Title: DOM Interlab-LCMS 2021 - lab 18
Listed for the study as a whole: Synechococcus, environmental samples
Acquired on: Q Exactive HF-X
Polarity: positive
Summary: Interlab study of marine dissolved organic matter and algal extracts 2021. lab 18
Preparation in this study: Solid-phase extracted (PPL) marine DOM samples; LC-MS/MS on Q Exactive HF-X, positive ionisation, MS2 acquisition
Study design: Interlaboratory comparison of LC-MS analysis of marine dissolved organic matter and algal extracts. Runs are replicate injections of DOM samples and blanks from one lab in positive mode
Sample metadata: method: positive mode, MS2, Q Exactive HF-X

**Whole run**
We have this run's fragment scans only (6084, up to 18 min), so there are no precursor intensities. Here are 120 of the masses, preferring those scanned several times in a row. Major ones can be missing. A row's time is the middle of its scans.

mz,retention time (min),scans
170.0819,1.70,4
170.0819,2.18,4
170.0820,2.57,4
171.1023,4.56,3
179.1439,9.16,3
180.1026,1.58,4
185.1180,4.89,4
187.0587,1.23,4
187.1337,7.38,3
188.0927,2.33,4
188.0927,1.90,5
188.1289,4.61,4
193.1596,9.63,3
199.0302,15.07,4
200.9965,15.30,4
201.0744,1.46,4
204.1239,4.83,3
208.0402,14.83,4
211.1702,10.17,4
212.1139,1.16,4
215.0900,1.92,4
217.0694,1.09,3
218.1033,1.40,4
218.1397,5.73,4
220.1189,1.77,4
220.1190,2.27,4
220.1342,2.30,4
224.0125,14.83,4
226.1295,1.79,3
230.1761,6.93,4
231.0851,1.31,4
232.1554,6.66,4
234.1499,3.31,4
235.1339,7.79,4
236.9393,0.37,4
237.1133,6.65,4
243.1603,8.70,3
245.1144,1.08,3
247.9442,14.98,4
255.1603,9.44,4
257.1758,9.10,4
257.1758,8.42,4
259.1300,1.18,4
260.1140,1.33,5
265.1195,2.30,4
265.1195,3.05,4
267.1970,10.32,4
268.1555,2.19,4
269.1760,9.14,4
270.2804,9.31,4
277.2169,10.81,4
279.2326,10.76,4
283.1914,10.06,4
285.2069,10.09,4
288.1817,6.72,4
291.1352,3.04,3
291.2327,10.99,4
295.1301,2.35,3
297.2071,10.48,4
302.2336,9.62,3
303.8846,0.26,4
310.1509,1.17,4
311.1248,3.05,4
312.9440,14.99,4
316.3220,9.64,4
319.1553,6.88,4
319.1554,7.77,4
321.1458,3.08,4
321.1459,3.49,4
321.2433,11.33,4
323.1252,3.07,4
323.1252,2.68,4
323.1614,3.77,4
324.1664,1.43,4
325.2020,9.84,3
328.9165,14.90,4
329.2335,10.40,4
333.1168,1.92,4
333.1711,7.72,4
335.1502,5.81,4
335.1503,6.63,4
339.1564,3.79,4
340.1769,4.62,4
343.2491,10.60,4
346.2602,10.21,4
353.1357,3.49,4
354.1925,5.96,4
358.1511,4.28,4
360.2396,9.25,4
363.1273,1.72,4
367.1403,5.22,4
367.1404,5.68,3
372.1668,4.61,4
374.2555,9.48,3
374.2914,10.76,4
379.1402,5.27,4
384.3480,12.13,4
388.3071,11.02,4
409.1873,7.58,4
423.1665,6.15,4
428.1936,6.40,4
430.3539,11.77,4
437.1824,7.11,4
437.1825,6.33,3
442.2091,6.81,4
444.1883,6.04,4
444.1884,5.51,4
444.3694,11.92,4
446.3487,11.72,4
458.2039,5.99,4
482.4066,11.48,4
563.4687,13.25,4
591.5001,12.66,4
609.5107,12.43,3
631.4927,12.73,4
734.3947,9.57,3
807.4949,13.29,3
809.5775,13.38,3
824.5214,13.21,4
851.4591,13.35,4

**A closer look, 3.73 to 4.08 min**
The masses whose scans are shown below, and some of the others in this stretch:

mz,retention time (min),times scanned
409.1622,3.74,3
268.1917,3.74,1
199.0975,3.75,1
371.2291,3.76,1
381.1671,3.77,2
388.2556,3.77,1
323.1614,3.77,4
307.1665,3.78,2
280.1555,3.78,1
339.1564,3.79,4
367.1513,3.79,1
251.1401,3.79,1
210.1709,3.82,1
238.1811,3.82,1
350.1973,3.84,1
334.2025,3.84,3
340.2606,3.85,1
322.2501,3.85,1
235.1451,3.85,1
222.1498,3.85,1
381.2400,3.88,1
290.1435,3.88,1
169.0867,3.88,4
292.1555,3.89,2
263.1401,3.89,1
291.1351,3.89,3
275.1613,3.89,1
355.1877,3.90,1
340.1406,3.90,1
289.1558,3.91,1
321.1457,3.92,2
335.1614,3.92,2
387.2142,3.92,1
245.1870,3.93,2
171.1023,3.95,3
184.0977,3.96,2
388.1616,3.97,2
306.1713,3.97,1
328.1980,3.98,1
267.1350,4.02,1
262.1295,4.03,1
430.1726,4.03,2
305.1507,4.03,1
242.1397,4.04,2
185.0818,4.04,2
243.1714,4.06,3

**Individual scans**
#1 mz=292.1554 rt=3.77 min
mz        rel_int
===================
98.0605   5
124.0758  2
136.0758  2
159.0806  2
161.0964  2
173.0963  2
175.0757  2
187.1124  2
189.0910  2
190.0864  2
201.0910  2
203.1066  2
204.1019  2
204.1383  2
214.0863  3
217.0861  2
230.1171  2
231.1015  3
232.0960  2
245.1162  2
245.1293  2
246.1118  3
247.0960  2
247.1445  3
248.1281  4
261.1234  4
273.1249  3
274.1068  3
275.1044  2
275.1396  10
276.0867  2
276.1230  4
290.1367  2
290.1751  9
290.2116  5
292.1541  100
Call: Precursor loses C3H9NO2 to 201.0910. Small ions: 98.0605 C5H8NO+.

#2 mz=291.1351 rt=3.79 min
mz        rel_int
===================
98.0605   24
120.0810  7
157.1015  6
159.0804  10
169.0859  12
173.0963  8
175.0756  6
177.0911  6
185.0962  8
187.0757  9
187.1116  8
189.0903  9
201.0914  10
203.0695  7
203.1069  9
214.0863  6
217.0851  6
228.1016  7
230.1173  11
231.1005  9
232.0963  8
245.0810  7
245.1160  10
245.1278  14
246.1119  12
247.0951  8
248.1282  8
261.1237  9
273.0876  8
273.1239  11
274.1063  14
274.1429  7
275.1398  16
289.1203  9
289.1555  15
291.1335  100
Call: Composition C15H19N2O4+; not identified further.
Peaks:
  98.0605: C5H8NO+ (C10H11NO3 lost)
  120.0810: C8H10N+ (C7H9NO4 lost)
  157.1015: C12H13+ (C3H6N2O4 lost)
  159.0804: C11H11O+ (C4H8N2O3 lost)
  169.0859: C9H13O3+ (C6H6N2O lost)
  173.0963: C12H13O+ (C3H6N2O3 lost)
  175.0756: C11H11O2+ (C4H8N2O2 lost)
  177.0911: C11H13O2+ (C4H6N2O2 lost)
  185.0962: C13H13O+ (C2H6N2O3 lost)
  187.0757: C12H11O2+ (C3H8N2O2 lost)
  187.1116: C13H15O+ (C2H4N2O3 lost)
  201.0914: C13H13O2+ (C2H6N2O2 lost)
  203.1069: C13H15O2+ (C2H4N2O2 lost)
  214.0863: C13H12NO2+ (C2H7NO2 lost)
  228.1016: C14H14NO2+ (CH5NO2 lost)
  230.1173: C14H16NO2+ (CH3NO2 lost)
  245.0810: C14H13O4+ (CH6N2 lost)
  248.1282: C14H18NO3+ (HNCO lost)
  261.1237: C14H17N2O3+ (CH2O lost)
  273.1239: C15H17N2O3+ (H2O lost)
  291.1335: C15H19N2O4+ precursor

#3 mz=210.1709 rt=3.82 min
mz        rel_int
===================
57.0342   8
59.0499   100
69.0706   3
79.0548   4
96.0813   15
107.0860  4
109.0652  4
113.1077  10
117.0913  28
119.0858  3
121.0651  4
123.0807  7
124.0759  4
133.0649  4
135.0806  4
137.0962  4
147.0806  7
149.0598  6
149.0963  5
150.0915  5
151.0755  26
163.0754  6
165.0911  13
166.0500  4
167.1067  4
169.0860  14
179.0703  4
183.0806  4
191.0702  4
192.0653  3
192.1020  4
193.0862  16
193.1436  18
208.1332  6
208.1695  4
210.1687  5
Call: Ion C9H24NO4+, likely [M+NH4]+ of C9H20O4; structure open.
Peaks:
  57.0342: C3H5O+
  59.0499: C3H7O+
  109.0652: C7H9O+
  117.0913: C6H13O2+
  193.1436: C9H21O4+ (NH3 lost)
  210.1687: C9H24NO4+ precursor

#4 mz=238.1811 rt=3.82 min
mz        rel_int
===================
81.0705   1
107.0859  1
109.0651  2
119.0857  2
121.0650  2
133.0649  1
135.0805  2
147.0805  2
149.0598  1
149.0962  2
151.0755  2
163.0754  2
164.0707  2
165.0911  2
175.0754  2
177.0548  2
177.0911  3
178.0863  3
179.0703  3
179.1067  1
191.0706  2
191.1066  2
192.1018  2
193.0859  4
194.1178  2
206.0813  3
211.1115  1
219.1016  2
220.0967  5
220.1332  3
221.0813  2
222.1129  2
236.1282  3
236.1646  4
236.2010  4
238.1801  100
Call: Ion formula probably C14H24NO2+.

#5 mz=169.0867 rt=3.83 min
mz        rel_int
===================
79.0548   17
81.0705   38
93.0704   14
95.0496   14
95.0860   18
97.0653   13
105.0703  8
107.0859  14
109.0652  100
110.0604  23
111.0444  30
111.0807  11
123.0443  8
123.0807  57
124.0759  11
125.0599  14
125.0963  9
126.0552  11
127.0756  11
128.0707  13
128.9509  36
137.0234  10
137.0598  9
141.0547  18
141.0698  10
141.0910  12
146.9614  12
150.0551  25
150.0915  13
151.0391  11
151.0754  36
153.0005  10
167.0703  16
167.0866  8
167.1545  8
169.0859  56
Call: Composition C9H13O3+; not identified further.
Peaks:
  79.0548: C6H7+ (C3H6O3 lost)
  81.0705: C6H9+ (C3H4O3 lost)
  93.0704: C7H9+ (C2H4O3 lost)
  95.0496: C6H7O+ (C3H6O2 lost)
  95.0860: C7H11+ (C2H2O3 lost)
  97.0653: C6H9O+ (C3H4O2 lost)
  105.0703: C8H9+ (CH2O2 + H2O lost)
  107.0859: C8H11+ (CH2O3 lost)
  109.0652: C7H9O+ (C2H4O2 lost)
  111.0444: C6H7O2+ (C3H6O lost)
  111.0807: C7H11O+ (C2H2O2 lost)
  123.0443: C7H7O2+ (C2H6O lost)
  123.0807: C8H11O+ (CH2O2 lost)
  125.0599: C7H9O2+ (C2H4O lost)
  125.0963: C8H13O+ (CO2 lost)
  127.0756: C7H11O2+ (C2H2O lost)
  137.0598: C8H9O2+ (CH4O lost)
  141.0547: C7H9O3+ (C2H4 lost)
  141.0910: C8H13O2+ (CO lost)
  151.0754: C9H11O2+ (H2O lost)
  169.0859: C9H13O3+ precursor

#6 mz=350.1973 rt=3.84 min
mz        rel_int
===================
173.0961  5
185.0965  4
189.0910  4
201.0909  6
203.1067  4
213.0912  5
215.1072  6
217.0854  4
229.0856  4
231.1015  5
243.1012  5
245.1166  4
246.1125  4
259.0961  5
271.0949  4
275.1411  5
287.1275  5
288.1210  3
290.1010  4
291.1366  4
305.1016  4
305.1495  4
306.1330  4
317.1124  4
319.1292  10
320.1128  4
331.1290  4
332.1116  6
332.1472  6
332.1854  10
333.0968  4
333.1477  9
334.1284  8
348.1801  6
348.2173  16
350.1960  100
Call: Composition C19H28NO5+; not identified further.

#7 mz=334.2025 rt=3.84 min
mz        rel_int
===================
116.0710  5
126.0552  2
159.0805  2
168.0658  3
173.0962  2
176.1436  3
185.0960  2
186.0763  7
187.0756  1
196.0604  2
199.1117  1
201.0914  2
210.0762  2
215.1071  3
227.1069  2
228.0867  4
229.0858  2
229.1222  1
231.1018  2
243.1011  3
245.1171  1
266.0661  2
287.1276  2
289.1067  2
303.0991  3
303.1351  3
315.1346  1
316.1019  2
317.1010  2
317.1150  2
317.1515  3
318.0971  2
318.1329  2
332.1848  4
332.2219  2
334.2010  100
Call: Ion formula probably C19H28NO4+.

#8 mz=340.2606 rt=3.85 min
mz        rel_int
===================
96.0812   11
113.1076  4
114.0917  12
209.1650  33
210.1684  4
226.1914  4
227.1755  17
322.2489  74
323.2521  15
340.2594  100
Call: [M+H]+ of C18H33N3O3, probably O=C1CCCCCNC(=O)CCCCCNC(=O)CCCCCN1. Class: Lactams.
Peaks:
  96.0812: C6H10N+
  113.1076: C6H13N2+
  114.0917: C6H12NO+
  209.1650: C12H21N2O+ (C6H13NO2 lost)
  226.1914: C12H24N3O+ (C6H10O2 lost)
  227.1755: C12H23N2O2+ (C6H11NO lost)
  322.2489: C18H32N3O2+ (H2O lost)
  340.2594: C18H34N3O3+ precursor
Candidates for C18H33N3O3 [M+H]+, with the chance of each:
  O=C1CCCCCNC(=O)CCCCCNC(=O)CCCCCN1, p=0.75
  other, p=0.25

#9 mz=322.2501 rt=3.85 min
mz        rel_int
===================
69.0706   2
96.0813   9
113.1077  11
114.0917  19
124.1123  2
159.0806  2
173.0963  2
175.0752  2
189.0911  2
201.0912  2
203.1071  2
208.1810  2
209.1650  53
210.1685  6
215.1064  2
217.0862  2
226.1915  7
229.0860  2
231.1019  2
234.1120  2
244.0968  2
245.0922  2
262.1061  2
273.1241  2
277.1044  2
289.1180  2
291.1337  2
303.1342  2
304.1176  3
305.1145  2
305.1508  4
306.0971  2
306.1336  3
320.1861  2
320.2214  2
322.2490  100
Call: Elutes with scan 8, and together they fit one molecule, C18H33N3O3, as [M+H]+ there and [M+H-H2O]+ here. So this ion is probably C18H32N3O2+.
Peaks:
  96.0813: C6H10N+
  113.1077: C6H13N2+
  114.0917: C6H12NO+
  209.1650: C12H21N2O+ (C6H11NO lost)
  226.1915: C12H24N3O+ (C6H8O lost)
  322.2490: C18H32N3O2+ precursor

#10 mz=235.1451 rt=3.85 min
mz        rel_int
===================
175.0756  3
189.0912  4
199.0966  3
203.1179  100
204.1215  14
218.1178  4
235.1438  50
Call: Ion formula probably C13H19N2O2+.
Peaks:
  189.0912: C12H13O2+ (CH6N2 lost)
  203.1179: C12H15N2O+ (CH4O lost)
  235.1438: C13H19N2O2+ precursor

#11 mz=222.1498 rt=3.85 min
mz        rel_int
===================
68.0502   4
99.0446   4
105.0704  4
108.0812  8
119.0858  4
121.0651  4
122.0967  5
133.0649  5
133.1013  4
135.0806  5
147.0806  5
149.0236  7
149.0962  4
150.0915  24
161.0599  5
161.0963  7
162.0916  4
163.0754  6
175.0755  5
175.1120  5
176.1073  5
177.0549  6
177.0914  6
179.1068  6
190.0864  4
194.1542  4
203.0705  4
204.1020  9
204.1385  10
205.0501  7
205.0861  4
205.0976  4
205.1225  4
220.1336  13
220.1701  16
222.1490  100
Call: Composition C13H20NO2+; not identified further.
Peaks:
  68.0502: C4H6N+ (C9H14O2 lost)
  99.0446: C5H7O2+ (C8H13N lost)
  105.0704: C8H9+ (C5H11NO2 lost)
  108.0812: C7H10N+ (C6H10O2 lost)
  119.0858: C9H11+ (C4H9NO2 lost)
  121.0651: C8H9O+ (C5H11NO lost)
  122.0967: C8H12N+ (C5H8O2 lost)
  133.0649: C9H9O+ (C4H11NO lost)
  133.1013: C10H13+ (C3H7NO2 lost)
  135.0806: C9H11O+ (C4H9NO lost)
  147.0806: C10H11O+ (C3H9NO lost)
  149.0962: C10H13O+ (C3H7NO lost)
  150.0915: C9H12NO+ (C4H8O lost)
  161.0963: C11H13O+ (C2H7NO lost)
  162.0916: C10H12NO+ (C3H8O lost)
  163.0754: C10H11O2+ (C3H9N lost)
  175.1120: C12H15O+ (CH5NO lost)
  176.1073: C11H14NO+ (C2H6O lost)
  177.0914: C11H13O2+ (C2H7N lost)
  179.1068: C11H15O2+ (C2H5N lost)
  194.1542: C12H20NO+ (CO lost)
  204.1385: C13H18NO+ (H2O lost)
  205.1225: C13H17O2+ (NH3 lost)
  222.1490: C13H20NO2+ precursor

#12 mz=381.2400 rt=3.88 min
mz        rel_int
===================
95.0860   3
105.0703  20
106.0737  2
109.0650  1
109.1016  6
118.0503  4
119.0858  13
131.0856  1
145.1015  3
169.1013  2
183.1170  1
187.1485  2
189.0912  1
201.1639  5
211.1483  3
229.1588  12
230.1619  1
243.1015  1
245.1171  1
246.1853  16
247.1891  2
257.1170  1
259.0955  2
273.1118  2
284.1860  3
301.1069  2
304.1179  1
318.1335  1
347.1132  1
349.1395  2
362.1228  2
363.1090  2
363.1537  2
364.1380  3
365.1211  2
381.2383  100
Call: Small ions: 169.1013 C13H13+, 145.1015 C11H13+, 131.0856 C10H11+, 119.0858 C9H11+, 118.0503 C4H8NO3+, 109.1016 C8H13+, 105.0703 C8H9+, 95.0860 C7H11+. Ranked ion formulas (unconfirmed): C20H33N2O5+ 0.47.

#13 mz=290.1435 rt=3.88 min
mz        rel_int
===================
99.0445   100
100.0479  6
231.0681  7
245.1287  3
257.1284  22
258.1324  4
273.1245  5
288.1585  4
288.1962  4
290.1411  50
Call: Small ions: 99.0445 C5H7O2+. Ranked ion formulas (unconfirmed): C13H24NO4S+ 0.09.

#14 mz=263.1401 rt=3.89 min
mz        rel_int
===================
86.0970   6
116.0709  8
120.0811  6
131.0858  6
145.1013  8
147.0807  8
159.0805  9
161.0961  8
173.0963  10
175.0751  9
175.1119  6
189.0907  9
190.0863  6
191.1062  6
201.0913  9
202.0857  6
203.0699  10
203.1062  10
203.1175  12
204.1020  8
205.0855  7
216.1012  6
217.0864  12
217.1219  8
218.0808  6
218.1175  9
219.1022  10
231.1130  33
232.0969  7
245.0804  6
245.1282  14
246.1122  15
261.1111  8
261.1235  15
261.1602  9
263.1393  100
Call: Composition C14H19N2O3+; not identified further.
Peaks:
  86.0970: C5H12N+ (C9H7NO3 lost)
  116.0709: C5H10NO2+ (C9H9NO lost)
  120.0811: C8H10N+ (C6H9NO3 lost)
  131.0858: C10H11+ (C4H8N2O3 lost)
  145.1013: C11H13+ (C3H6N2O3 lost)
  147.0807: C10H11O+ (C4H8N2O2 lost)
  159.0805: C11H11O+ (C3H8N2O2 lost)
  161.0961: C11H13O+ (C3H6N2O2 lost)
  173.0963: C12H13O+ (C2H6N2O2 lost)
  175.0751: C11H11O2+ (C3H8N2O lost)
  175.1119: C12H15O+ (C2H4N2O2 lost)
  189.0907: C12H13O2+ (C2H6N2O lost)
  190.0863: C11H12NO2+ (C3H7NO lost)
  201.0913: C13H13O2+ (CH6N2O lost)
  203.0699: C12H11O3+ (C2H8N2 lost)
  203.1062: C13H15O2+ (CH4N2O lost)
  203.1175: C12H15N2O+ (C2H4O2 lost)
  204.1020: C12H14NO2+ (C2H5NO lost)
  205.0855: C12H13O3+ (C2H6N2 lost)
  217.0864: C13H13O3+ (CH6N2 lost)
  218.0808: C12H12NO3+ (C2H7N lost)
  218.1175: C13H16NO2+ (CH3NO lost)
  219.1022: C13H15O3+ (CH4N2 lost)
  231.1130: C13H15N2O2+ (CH4O lost)
  232.0969: C13H14NO3+ (CH5N lost)
  245.1282: C14H17N2O2+ (H2O lost)
  246.1122: C14H16NO3+ (NH3 lost)
  263.1393: C14H19N2O3+ precursor

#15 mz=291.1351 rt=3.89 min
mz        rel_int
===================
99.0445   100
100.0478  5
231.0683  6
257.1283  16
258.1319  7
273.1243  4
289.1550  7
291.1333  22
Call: Composition C15H19N2O4+; not identified further.
Peaks:
  99.0445: C5H7O2+ (C10H12N2O2 lost)
  273.1243: C15H17N2O3+ (H2O lost)
  291.1333: C15H19N2O4+ precursor

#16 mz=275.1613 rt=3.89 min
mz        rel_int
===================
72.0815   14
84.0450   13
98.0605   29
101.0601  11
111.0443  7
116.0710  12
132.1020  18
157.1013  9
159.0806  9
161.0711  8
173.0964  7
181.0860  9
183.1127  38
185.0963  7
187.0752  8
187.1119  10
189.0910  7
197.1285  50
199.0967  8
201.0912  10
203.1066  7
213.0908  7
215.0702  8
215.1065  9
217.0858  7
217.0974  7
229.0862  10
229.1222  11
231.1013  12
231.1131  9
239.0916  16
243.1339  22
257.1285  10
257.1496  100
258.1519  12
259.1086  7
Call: Ion C12H23N2O5+, likely [M+H]+ of C12H22N2O5; structure open. Class: Carboxylic acids and derivatives.
Peaks:
  72.0815: C4H10N+
  84.0450: C4H6NO+ (C8H17NO4 lost)
  98.0605: C5H8NO+ (C7H15NO4 lost)
  101.0601: C5H9O2+ (C7H14N2O3 lost)
  111.0443: C6H7O2+ (C6H16N2O3 lost)
  116.0710: C5H10NO2+ (C7H13NO3 lost)
  132.1020: C6H14NO2+ (C6H9NO3 lost)
  159.0806: C11H11O+
  161.0711: C9H9N2O+
  181.0860: C10H13O3+
  183.1127: C9H15N2O2+ (C3H8O3 lost)
  197.1285: C10H17N2O2+ (C2H6O3 lost)
  199.0967: C10H15O4+ (C2H8N2O lost)
  243.1339: C11H19N2O4+ (CH4O lost)
  257.1496: C12H21N2O4+ (H2O lost)

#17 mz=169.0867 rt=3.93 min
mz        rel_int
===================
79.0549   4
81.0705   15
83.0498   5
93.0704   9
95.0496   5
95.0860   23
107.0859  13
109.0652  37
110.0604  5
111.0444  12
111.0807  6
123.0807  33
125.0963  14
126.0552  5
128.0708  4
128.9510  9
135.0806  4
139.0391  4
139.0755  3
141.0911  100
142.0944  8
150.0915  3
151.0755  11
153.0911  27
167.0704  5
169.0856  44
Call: Composition C9H13O3+; not identified further.
Peaks:
  81.0705: C6H9+ (C3H4O3 lost)
  83.0498: C5H7O+ (C4H6O2 lost)
  93.0704: C7H9+ (C2H4O3 lost)
  95.0496: C6H7O+ (C3H6O2 lost)
  95.0860: C7H11+ (C2H2O3 lost)
  107.0859: C8H11+ (CH2O3 lost)
  109.0652: C7H9O+ (C2H4O2 lost)
  111.0444: C6H7O2+ (C3H6O lost)
  111.0807: C7H11O+ (C2H2O2 lost)
  123.0807: C8H11O+ (CH2O2 lost)
  125.0963: C8H13O+ (CO2 lost)
  141.0911: C8H13O2+ (CO lost)
  151.0755: C9H11O2+ (H2O lost)
  169.0856: C9H13O3+ precursor

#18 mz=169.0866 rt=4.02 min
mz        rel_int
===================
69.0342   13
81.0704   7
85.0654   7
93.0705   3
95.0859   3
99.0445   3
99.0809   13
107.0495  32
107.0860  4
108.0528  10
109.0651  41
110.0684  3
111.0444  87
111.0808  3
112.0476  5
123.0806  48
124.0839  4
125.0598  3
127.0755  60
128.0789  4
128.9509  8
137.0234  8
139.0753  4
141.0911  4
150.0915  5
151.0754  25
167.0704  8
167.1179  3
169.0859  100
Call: Composition C9H13O3+; not identified further.
Peaks:
  69.0342: C4H5O+ (C5H8O2 lost)
  81.0704: C6H9+ (C3H4O3 lost)
  85.0654: C5H9O+ (C4H4O2 lost)
  99.0809: C6H11O+ (C3H2O2 lost)
  107.0495: C7H7O+ (C2H6O2 lost)
  107.0860: C8H11+ (CH2O3 lost)
  109.0651: C7H9O+ (C2H4O2 lost)
  111.0444: C6H7O2+ (C3H6O lost)
  123.0806: C8H11O+ (CH2O2 lost)
  127.0755: C7H11O2+ (C2H2O lost)
  139.0753: C8H11O2+ (CH2O lost)
  141.0911: C8H13O2+ (CO lost)
  151.0754: C9H11O2+ (H2O lost)
  169.0859: C9H13O3+ precursor

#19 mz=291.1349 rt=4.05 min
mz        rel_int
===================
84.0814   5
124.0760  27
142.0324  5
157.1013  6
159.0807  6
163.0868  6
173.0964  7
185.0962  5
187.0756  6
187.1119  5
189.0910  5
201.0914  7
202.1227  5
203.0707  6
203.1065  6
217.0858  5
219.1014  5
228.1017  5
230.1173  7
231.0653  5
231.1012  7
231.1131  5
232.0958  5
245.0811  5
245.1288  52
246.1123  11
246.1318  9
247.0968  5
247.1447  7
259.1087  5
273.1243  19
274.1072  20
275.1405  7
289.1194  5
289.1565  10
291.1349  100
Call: Composition C15H19N2O4+; not identified further.
Peaks:
  84.0814: C5H10N+
  124.0760: C7H10NO+ (C8H9NO3 lost)
  157.1013: C12H13+ (C3H6N2O4 lost)
  159.0807: C11H11O+ (C4H8N2O3 lost)
  163.0868: C9H11N2O+ (C6H8O3 lost)
  173.0964: C12H13O+ (C3H6N2O3 lost)
  185.0962: C13H13O+ (C2H6N2O3 lost)
  187.0756: C12H11O2+ (C3H8N2O2 lost)
  187.1119: C13H15O+ (C2H4N2O3 lost)
  189.0910: C12H13O2+ (C3H6N2O2 lost)
  201.0914: C13H13O2+ (C2H6N2O2 lost)
  202.1227: C13H16NO+ (C2H3NO3 lost)
  203.0707: C12H11O3+ (C3H8N2O lost)
  203.1065: C13H15O2+ (C2H4N2O2 lost)
  217.0858: C13H13O3+ (C2H6N2O lost)
  219.1014: C13H15O3+ (C2H4N2O lost)
  228.1017: C14H14NO2+ (CH5NO2 lost)
  230.1173: C14H16NO2+ (CH3NO2 lost)
  231.0653: C13H11O4+ (C2H8N2 lost)
  231.1012: C14H15O3+ (CH4N2O lost)
  231.1131: C13H15N2O2+ (C2H4O2 lost)
  245.0811: C14H13O4+ (CH6N2 lost)
  245.1288: C14H17N2O2+ (CH2O2 lost)
  246.1123: C14H16NO3+ (CH3NO lost)
  247.0968: C14H15O4+ (CH4N2 lost)
  247.1447: C14H19N2O2+ (CO2 lost)
  259.1087: C14H15N2O3+ (CH4O lost)
  273.1243: C15H17N2O3+ (H2O lost)
  274.1072: C15H16NO4+ (NH3 lost)
  291.1349: C15H19N2O4+ precursor

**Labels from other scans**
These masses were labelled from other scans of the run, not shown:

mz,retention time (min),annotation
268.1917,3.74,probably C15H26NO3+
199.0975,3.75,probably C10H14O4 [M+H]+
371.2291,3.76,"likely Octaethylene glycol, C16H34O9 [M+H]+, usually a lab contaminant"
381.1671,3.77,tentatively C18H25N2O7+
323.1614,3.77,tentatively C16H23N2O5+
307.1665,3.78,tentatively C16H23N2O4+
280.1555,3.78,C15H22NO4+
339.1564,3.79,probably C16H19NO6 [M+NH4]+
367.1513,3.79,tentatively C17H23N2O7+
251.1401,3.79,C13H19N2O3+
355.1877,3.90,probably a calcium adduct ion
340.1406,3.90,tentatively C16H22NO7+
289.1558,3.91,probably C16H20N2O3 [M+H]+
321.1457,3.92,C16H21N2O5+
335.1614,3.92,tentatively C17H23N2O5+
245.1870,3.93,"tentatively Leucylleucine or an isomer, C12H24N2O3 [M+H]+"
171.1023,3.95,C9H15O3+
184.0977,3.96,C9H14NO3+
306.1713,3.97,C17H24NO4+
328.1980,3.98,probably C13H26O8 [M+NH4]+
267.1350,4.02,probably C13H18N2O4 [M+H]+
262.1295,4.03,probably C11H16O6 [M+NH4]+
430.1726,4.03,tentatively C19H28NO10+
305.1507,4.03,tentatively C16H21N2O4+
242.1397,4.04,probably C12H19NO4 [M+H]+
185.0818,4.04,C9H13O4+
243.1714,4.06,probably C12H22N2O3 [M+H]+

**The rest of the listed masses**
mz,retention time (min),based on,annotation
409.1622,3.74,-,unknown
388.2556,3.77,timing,"probably [M+NH4]+ of the molecule that gives 371.2291 (likely Octaethylene glycol), usually a lab contaminant"
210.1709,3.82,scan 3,probably C9H20O4 [M+NH4]+
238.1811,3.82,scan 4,tentatively C14H24NO2+
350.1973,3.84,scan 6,probably C19H28NO5+
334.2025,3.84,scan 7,tentatively C19H28NO4+
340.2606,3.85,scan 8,"likely O=C1CCCCCNC(=O)CCCCCNC(=O)CCCCCN1, C18H33N3O3 [M+H]+, usually a lab contaminant"
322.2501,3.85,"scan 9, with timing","probably [M+H-H2O]+ of the molecule that gives 340.2606 (likely O=C1CCCCCNC(=O)CCCCCNC(=O)CCCCCN1), usually a lab contaminant"
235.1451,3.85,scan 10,tentatively C13H19N2O2+
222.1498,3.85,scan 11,C13H20NO2+
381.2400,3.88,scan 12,unknown
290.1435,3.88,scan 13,unknown
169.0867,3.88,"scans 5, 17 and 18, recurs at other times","C9H13O3+ (perhaps background, or a peak's tail)"
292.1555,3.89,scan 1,unknown
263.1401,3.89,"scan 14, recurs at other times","C14H19N2O3+ (perhaps background, or a peak's tail)"
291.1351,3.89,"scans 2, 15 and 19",C15H19N2O4+
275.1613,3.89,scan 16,probably C12H22N2O5 [M+H]+
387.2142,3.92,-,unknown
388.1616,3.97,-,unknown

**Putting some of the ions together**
- At 3.76 min, 2 masses probably come from one molecule, likely Octaethylene glycol (C16H34O9), usually a lab contaminant: 371.2291 [M+H]+ and 388.2556 [M+NH4]+.
- At 3.85 min, 2 masses probably come from one molecule, likely O=C1CCCCCNC(=O)CCCCCNC(=O)CCCCCN1 (C18H33N3O3), usually a lab contaminant: 340.2606 [M+H]+ and 322.2501 [M+H-H2O]+.